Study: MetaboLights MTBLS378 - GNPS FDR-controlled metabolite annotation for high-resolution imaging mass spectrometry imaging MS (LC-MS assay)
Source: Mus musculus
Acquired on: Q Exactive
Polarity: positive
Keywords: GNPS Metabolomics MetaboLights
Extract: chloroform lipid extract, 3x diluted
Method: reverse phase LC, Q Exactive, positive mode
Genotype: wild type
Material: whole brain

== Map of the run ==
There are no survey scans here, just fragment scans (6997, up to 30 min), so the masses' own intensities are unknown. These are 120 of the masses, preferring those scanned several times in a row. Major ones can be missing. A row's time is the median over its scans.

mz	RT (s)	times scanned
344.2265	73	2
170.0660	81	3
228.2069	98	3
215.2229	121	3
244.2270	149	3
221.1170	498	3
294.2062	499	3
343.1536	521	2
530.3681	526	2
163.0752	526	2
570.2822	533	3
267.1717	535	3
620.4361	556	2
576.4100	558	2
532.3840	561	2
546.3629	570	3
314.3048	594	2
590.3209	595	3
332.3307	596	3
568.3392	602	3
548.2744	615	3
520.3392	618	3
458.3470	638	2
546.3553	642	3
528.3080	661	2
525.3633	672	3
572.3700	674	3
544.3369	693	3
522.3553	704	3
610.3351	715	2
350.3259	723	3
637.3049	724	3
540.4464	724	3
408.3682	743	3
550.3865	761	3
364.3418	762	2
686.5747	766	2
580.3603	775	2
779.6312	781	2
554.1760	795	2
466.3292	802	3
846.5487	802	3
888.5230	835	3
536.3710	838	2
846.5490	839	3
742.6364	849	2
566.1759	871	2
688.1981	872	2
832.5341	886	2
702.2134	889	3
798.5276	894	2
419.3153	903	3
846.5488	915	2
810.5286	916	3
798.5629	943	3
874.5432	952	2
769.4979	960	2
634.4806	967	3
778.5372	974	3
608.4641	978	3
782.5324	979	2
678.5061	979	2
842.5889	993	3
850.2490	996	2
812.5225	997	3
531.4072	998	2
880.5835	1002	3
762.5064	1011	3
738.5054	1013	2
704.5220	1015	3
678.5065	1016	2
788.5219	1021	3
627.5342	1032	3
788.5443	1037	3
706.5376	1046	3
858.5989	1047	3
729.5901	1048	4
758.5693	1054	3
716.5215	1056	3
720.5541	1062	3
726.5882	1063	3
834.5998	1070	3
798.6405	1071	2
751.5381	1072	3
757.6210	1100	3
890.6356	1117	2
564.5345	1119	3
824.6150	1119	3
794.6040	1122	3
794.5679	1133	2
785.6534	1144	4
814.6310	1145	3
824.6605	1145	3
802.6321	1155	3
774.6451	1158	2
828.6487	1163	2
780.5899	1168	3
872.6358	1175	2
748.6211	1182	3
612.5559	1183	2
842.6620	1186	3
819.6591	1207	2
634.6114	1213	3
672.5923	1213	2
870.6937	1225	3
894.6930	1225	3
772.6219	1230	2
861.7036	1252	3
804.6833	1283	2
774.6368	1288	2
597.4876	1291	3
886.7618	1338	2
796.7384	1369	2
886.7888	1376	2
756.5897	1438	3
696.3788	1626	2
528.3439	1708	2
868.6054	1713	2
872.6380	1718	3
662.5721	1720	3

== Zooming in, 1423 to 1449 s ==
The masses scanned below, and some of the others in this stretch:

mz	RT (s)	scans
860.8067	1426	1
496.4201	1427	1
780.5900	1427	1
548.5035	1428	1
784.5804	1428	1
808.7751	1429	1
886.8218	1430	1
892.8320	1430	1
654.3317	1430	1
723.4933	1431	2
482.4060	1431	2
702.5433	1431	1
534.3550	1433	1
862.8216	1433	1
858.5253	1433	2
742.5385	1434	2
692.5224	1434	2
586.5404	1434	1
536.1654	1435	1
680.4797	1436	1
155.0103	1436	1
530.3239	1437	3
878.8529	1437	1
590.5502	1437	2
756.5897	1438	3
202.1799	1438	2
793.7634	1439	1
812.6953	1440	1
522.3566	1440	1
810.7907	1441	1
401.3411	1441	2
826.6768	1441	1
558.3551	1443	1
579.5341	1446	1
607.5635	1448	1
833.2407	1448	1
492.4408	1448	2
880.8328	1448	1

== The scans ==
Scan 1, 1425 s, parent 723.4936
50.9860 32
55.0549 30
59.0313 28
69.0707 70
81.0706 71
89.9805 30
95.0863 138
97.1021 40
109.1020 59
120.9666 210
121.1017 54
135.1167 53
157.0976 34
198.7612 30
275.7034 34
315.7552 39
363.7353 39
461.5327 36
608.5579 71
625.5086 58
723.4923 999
Best ion formula, uncertain: C39H73NaO8P+.

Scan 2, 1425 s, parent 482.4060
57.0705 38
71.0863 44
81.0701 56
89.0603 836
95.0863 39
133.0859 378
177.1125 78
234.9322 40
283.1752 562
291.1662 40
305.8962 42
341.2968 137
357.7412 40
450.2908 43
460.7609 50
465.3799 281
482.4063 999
Ion C25H56NO7+, likely [M+NH4]+ of C25H52O7; structure open. (p = 0.89). Likely class: Organooxygen compounds.
Peak formulas, by exact mass: 482.4063 = C25H56NO7+ precursor; 465.3799 = C25H53O7+; 283.1752 = C12H27O7+; 95.0863 = C7H11+; 81.0701 = C6H9+; 71.0863 = C5H11+; 57.0705 = C4H9+
Structure candidates for C25H52O7 [M+NH4]+, most likely first: CCCCCCCCCCCCCOCCOCCOCCOCCOCCOCCO: 0.28; CCCCCCCCCCCC(C)OCCOCCOCCOCCOCCOCCO (in silico): 0.06; none of these: 0.66

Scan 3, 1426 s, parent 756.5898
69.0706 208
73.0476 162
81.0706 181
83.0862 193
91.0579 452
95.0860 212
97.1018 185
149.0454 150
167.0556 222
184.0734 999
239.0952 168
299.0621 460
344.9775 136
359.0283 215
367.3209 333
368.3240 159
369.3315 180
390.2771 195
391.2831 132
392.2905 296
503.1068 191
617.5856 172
Best ion formula, uncertain: C43H83NO7P+.

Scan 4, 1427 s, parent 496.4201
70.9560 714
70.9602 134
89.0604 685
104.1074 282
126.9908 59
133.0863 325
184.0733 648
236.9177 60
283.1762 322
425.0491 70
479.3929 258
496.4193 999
Low-mass fragments fit 133.0863 C6H13O3+, 104.1074 C5H14NO+, 89.0604 C4H9O2+.

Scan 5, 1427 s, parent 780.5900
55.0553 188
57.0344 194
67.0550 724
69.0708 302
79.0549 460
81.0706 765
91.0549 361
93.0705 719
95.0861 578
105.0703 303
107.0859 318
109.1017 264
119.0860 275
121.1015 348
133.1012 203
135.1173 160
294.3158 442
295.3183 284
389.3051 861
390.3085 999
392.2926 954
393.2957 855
Ion formula C45H83NO7P+; adduct and structure open. (p = 0.99). Likely class: Glycerophospholipids.
Peak formulas, by exact mass: 392.2926 = C20H43NO4P+; 389.3051 = C25H41O3+; 294.3158 = C20H40N+; 135.1173 = C10H15+; 133.1012 = C10H13+; 121.1015 = C9H13+; 119.0860 = C9H11+; 109.1017 = C8H13+; 107.0859 = C8H11+; 105.0703 = C8H9+; 95.0861 = C7H11+; 93.0705 = C7H9+; 91.0549 = C7H7+; 81.0706 = C6H9+; 79.0549 = C6H7+; 69.0708 = C5H9+; 67.0550 = C5H7+; 57.0344 = C3H5O+; 55.0553 = C4H7+

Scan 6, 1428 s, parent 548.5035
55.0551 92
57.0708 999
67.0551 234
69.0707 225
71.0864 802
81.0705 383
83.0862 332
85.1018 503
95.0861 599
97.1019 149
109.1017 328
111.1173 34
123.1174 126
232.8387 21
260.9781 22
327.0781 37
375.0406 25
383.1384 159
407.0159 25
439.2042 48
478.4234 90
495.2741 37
Best ion formula, uncertain: C35H66NO3+. (p = 0.77).
Peak formulas, by exact mass: 123.1174 = C9H15+; 109.1017 = C8H13+; 97.1019 = C7H13+; 95.0861 = C7H11+; 85.1018 = C6H13+; 83.0862 = C6H11+; 81.0705 = C6H9+; 71.0864 = C5H11+; 69.0707 = C5H9+; 67.0551 = C5H7+; 57.0708 = C4H9+; 55.0551 = C4H7+

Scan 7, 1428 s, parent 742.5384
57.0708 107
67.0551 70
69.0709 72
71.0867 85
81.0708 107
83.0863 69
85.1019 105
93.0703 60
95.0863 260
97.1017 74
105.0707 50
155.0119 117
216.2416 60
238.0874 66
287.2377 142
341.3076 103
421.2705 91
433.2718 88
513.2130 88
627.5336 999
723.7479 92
Ion formula C41H77NO8P+; adduct and structure open.

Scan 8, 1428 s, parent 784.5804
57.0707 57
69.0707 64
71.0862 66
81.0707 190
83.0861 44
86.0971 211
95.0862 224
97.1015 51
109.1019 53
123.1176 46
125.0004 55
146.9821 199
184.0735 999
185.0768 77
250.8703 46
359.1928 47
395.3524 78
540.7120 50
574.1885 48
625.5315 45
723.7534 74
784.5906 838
Low-mass fragments fit 109.1019 C8H13+, 97.1015 C7H13+, 95.0862 C7H11+, 86.0971 C5H12N+, 81.0707 C6H9+, 71.0862 C5H11+, 69.0707 C5H9+, 57.0707 C4H9+.

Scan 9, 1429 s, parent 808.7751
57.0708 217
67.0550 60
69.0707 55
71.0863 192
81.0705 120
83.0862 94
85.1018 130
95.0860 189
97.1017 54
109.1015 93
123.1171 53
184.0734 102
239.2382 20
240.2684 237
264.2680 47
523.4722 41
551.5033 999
Best ion formula, uncertain: C51H102NO5+. (p = 0.68).
Peak formulas, by exact mass: 551.5033 = C35H67O4+; 523.4722 = C33H63O4+; 123.1171 = C9H15+; 109.1015 = C8H13+; 97.1017 = C7H13+; 95.0860 = C7H11+; 85.1018 = C6H13+; 83.0862 = C6H11+; 81.0705 = C6H9+; 71.0863 = C5H11+; 69.0707 = C5H9+; 67.0550 = C5H7+; 57.0708 = C4H9+

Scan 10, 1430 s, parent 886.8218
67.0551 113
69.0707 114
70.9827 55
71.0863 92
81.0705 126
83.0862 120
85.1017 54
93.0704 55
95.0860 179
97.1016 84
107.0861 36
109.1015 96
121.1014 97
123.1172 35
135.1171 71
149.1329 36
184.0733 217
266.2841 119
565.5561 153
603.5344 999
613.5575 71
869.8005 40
Ion formula C57H108NO5+; adduct and structure open.

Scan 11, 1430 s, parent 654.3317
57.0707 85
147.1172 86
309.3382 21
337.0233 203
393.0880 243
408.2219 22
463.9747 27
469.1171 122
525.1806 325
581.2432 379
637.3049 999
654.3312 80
Best ion formula, uncertain: C33H54NO8P2+.

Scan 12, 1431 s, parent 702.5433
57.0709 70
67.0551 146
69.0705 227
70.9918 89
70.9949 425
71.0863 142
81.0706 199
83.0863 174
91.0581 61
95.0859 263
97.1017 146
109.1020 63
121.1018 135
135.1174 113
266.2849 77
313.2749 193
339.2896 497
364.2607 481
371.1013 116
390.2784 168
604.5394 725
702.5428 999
Ion formula C39H77NO7P+; adduct and structure open. (p = 0.99). Likely class: Glycerophospholipids.
Peak formulas, by exact mass: 702.5428 = C39H77NO7P+ precursor; 390.2784 = C20H41NO4P+; 339.2896 = C21H39O3+; 313.2749 = C19H37O3+; 266.2849 = C18H36N+; 135.1174 = C10H15+; 121.1018 = C9H13+; 109.1020 = C8H13+; 97.1017 = C7H13+; 95.0859 = C7H11+; 83.0863 = C6H11+; 81.0706 = C6H9+; 71.0863 = C5H11+; 69.0705 = C5H9+; 67.0551 = C5H7+; 57.0709 = C4H9+

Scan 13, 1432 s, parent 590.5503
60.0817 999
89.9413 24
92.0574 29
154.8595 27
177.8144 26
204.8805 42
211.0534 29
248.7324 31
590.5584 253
Low-mass fragments fit 60.0817 C3H10N+. Formula candidates: C38H72NO3+ 0.67. If right, neutral C38H71NO3, [M+H]+.

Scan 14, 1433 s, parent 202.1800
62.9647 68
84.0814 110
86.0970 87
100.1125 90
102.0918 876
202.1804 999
Ion formula C11H24NO2+; adduct and structure open. (p = 1.00).
Peak formulas, by exact mass: 202.1804 = C11H24NO2+ precursor; 102.0918 = C5H12NO+; 100.1125 = C6H14N+; 86.0970 = C5H12N+; 84.0814 = C5H10N+
Structure candidates for C11H20O2 [M+NH4]+, most likely first: Cyclohexyl isovalerate, CC(C)CC(=O)OC1CCCCC1: 0.27; none of these: 0.73

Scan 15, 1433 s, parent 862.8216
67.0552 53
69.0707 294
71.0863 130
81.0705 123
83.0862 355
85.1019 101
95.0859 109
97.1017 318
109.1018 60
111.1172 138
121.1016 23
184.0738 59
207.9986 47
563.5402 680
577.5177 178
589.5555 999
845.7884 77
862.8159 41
Ion C55H108NO5+, likely [M+NH4]+ of C55H104O5; structure open. (p = 0.97). Likely class: Glycerolipids.
Peak formulas, by exact mass: 862.8159 = C55H108NO5+ precursor; 589.5555 = C39H73O3+; 563.5402 = C37H71O3+; 111.1172 = C8H15+; 109.1018 = C8H13+; 97.1017 = C7H13+; 95.0859 = C7H11+; 85.1019 = C6H13+; 83.0862 = C6H11+; 81.0705 = C6H9+; 71.0863 = C5H11+; 69.0707 = C5H9+; 67.0552 = C5H7+

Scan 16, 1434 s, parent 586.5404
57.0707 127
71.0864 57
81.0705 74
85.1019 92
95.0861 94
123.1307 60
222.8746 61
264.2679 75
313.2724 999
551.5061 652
Ion formula C35H72NO5+; adduct and structure open.

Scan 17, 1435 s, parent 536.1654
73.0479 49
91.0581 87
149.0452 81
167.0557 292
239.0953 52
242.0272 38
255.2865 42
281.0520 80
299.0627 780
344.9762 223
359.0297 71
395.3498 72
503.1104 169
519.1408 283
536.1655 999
Neutral losses: NH3 to 519.1408. Low-mass fragments fit 149.0452 C5H9O5+.

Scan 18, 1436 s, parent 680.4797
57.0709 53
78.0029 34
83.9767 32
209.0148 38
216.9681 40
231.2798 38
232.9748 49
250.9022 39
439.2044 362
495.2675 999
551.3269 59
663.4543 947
Likely Tris(2,4-di-tert-butylphenyl)phosphate, CC(C)(C)c1ccc(OP(=O)(Oc2ccc(C(C)(C)C)cc2C(C)(C)C)Oc2ccc(C(C)(C)C)cc2C(C)(C)C)c(C(C)(C)C)c1 (C42H63O4P, [M+NH4]+). (p = 0.74). Likely class: Organic phosphoric acids and derivatives.
Peak formulas, by exact mass: 663.4543 = C42H64O4P+; 495.2675 = C30H40O4P+; 439.2044 = C26H32O4P+; 57.0709 = C4H9+ (*C(C)(C)C)
Structure candidates for C42H63O4P [M+NH4]+, most likely first: Tris(2,4-di-tert-butylphenyl)phosphate, CC(C)(C)c1ccc(OP(=O)(Oc2ccc(C(C)(C)C)cc2C(C)(C)C)Oc2ccc(C(C)(C)C)cc2C(C)(C)C)c(C(C)(C)C)c1: 0.74; none of these: 0.26

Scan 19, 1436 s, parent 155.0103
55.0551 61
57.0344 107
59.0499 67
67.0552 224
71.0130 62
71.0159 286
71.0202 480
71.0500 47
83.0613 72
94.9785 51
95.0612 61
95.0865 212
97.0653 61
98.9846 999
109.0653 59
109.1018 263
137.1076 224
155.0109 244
Ion formula C3H8O5P+; adduct and structure open. Possibly formed in the source.

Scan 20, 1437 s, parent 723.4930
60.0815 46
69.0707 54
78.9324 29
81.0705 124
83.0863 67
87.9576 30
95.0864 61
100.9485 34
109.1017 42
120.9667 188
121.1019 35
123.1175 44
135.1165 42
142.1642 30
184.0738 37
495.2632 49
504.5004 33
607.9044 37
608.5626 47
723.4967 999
Best ion formula, uncertain: C39H73NaO8P+. This scan alone may not settle the call.

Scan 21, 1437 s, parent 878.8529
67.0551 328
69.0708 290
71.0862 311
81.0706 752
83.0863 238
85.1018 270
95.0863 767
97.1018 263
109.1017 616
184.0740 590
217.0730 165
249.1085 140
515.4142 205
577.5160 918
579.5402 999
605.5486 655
Low-mass fragments fit 109.1017 C8H13+, 97.1018 C7H13+, 95.0863 C7H11+, 85.1018 C6H13+, 83.0863 C6H11+, 81.0706 C6H9+, 71.0862 C5H11+, 69.0708 C5H9+, 67.0551 C5H7+.

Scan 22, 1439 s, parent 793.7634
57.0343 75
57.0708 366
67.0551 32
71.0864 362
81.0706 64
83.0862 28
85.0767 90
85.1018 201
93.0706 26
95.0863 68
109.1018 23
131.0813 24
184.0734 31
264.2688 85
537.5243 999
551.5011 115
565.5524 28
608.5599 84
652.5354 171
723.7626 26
Ion C51H101O5+, likely [M+H]+ of C51H100O5; structure open. (p = 0.88). Likely class: Glycerolipids.
Peak formulas, by exact mass: 537.5243 = C35H69O3+; 95.0863 = C7H11+; 85.1018 = C6H13+; 81.0706 = C6H9+; 71.0864 = C5H11+; 57.0708 = C4H9+; 57.0343 = C3H5O+

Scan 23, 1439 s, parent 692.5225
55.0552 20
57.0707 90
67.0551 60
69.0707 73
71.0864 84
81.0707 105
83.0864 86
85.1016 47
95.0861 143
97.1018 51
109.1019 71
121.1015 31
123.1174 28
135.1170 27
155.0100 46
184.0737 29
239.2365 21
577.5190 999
Ion formula C37H75NO8P+; adduct and structure open.

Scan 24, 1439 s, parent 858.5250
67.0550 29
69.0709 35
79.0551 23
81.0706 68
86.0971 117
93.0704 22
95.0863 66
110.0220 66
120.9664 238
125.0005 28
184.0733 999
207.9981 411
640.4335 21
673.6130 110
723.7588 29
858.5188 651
Low-mass fragments fit 95.0863 C7H11+, 86.0971 C5H12N+, 81.0706 C6H9+.

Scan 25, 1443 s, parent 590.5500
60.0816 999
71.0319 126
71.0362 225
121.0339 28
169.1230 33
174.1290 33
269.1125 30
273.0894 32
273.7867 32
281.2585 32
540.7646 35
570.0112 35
Low-mass fragments fit 60.0816 C3H10N+. Formula candidates: C38H72NO3+ 0.73. If right, neutral C38H71NO3, [M+H]+.

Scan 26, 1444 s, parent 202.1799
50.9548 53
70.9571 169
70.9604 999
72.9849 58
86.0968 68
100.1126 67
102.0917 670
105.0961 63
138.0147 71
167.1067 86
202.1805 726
Best ion formula, uncertain: C11H24NO2+.

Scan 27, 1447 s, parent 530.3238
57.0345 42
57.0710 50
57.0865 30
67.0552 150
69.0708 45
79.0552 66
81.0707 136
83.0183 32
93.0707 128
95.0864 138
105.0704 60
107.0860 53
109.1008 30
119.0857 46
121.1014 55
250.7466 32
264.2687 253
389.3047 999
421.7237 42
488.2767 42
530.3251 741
LPE 22:4, C27H48NO7P, [M+H]+; lysophosphatidylethanolamine by its class-specific fragments.
Peak formulas, by exact mass: 530.3251 = C27H49NO7P+ precursor; 264.2687 = C18H34N+; 121.1014 = C9H13+; 119.0857 = C9H11+; 107.0860 = C8H11+; 105.0704 = C8H9+; 95.0864 = C7H11+; 93.0707 = C7H9+; 81.0707 = C6H9+; 79.0552 = C6H7+; 69.0708 = C5H9+; 67.0552 = C5H7+; 57.0710 = C4H9+; 57.0345 = C3H5O+

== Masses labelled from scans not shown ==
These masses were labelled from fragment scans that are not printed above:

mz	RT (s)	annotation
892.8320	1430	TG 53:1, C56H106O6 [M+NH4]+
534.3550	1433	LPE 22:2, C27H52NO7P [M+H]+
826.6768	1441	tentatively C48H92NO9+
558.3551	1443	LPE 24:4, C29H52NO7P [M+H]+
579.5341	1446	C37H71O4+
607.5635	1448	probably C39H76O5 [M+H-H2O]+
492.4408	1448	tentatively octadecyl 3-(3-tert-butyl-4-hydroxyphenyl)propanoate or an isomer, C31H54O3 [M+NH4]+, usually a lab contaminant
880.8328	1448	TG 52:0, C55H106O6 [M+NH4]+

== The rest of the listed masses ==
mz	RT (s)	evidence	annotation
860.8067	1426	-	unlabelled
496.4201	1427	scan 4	unlabelled
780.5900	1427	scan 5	C45H83NO7P+
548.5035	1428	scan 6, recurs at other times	tentatively C35H66NO3+ (perhaps background, or a peak's tail)
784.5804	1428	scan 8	unlabelled
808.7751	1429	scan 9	tentatively C51H102NO5+
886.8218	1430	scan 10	probably C57H108NO5+
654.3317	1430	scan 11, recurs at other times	tentatively C33H54NO8P2+ (perhaps background, or a peak's tail)
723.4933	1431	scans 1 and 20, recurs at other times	tentatively C39H73NaO8P+ (perhaps background, or a peak's tail)
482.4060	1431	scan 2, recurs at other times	probably C25H52O7 [M+NH4]+ (perhaps background, or a peak's tail)
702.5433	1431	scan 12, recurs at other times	C39H77NO7P+ (perhaps background, or a peak's tail)
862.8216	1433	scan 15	probably C55H104O5 [M+NH4]+
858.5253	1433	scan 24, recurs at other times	unlabelled (perhaps background, or a peak's tail)
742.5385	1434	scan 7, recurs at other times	probably C41H77NO8P+ (perhaps background, or a peak's tail)
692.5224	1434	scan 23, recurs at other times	probably C37H75NO8P+ (perhaps background, or a peak's tail)
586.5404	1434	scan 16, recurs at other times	probably C35H72NO5+ (perhaps background, or a peak's tail)
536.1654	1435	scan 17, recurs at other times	unlabelled (perhaps background, or a peak's tail)
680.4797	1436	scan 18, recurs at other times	likely Tris(2,4-di-tert-butylphenyl)phosphate, C42H63O4P [M+NH4]+, usually a lab contaminant (perhaps background, or a peak's tail)
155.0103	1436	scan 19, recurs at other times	probably C3H8O5P+ (perhaps background, or a peak's tail)
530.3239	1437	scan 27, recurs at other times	LPE 22:4, C27H48NO7P [M+H]+ (perhaps background, or a peak's tail)
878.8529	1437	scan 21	unlabelled
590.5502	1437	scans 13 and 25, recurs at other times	unlabelled (perhaps background, or a peak's tail)
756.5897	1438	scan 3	tentatively C43H83NO7P+
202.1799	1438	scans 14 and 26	C11H24NO2+
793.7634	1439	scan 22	probably C51H100O5 [M+H]+
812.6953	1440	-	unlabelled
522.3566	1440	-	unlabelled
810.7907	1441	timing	probably [M+NH4]+ of the molecule that gives 793.7634 (C51H100O5)
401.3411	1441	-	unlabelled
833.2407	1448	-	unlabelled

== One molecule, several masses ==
- At 1439 s, 2 masses probably come from one molecule, C51H100O5: 793.7634 [M+H]+ and 810.7907 [M+NH4]+.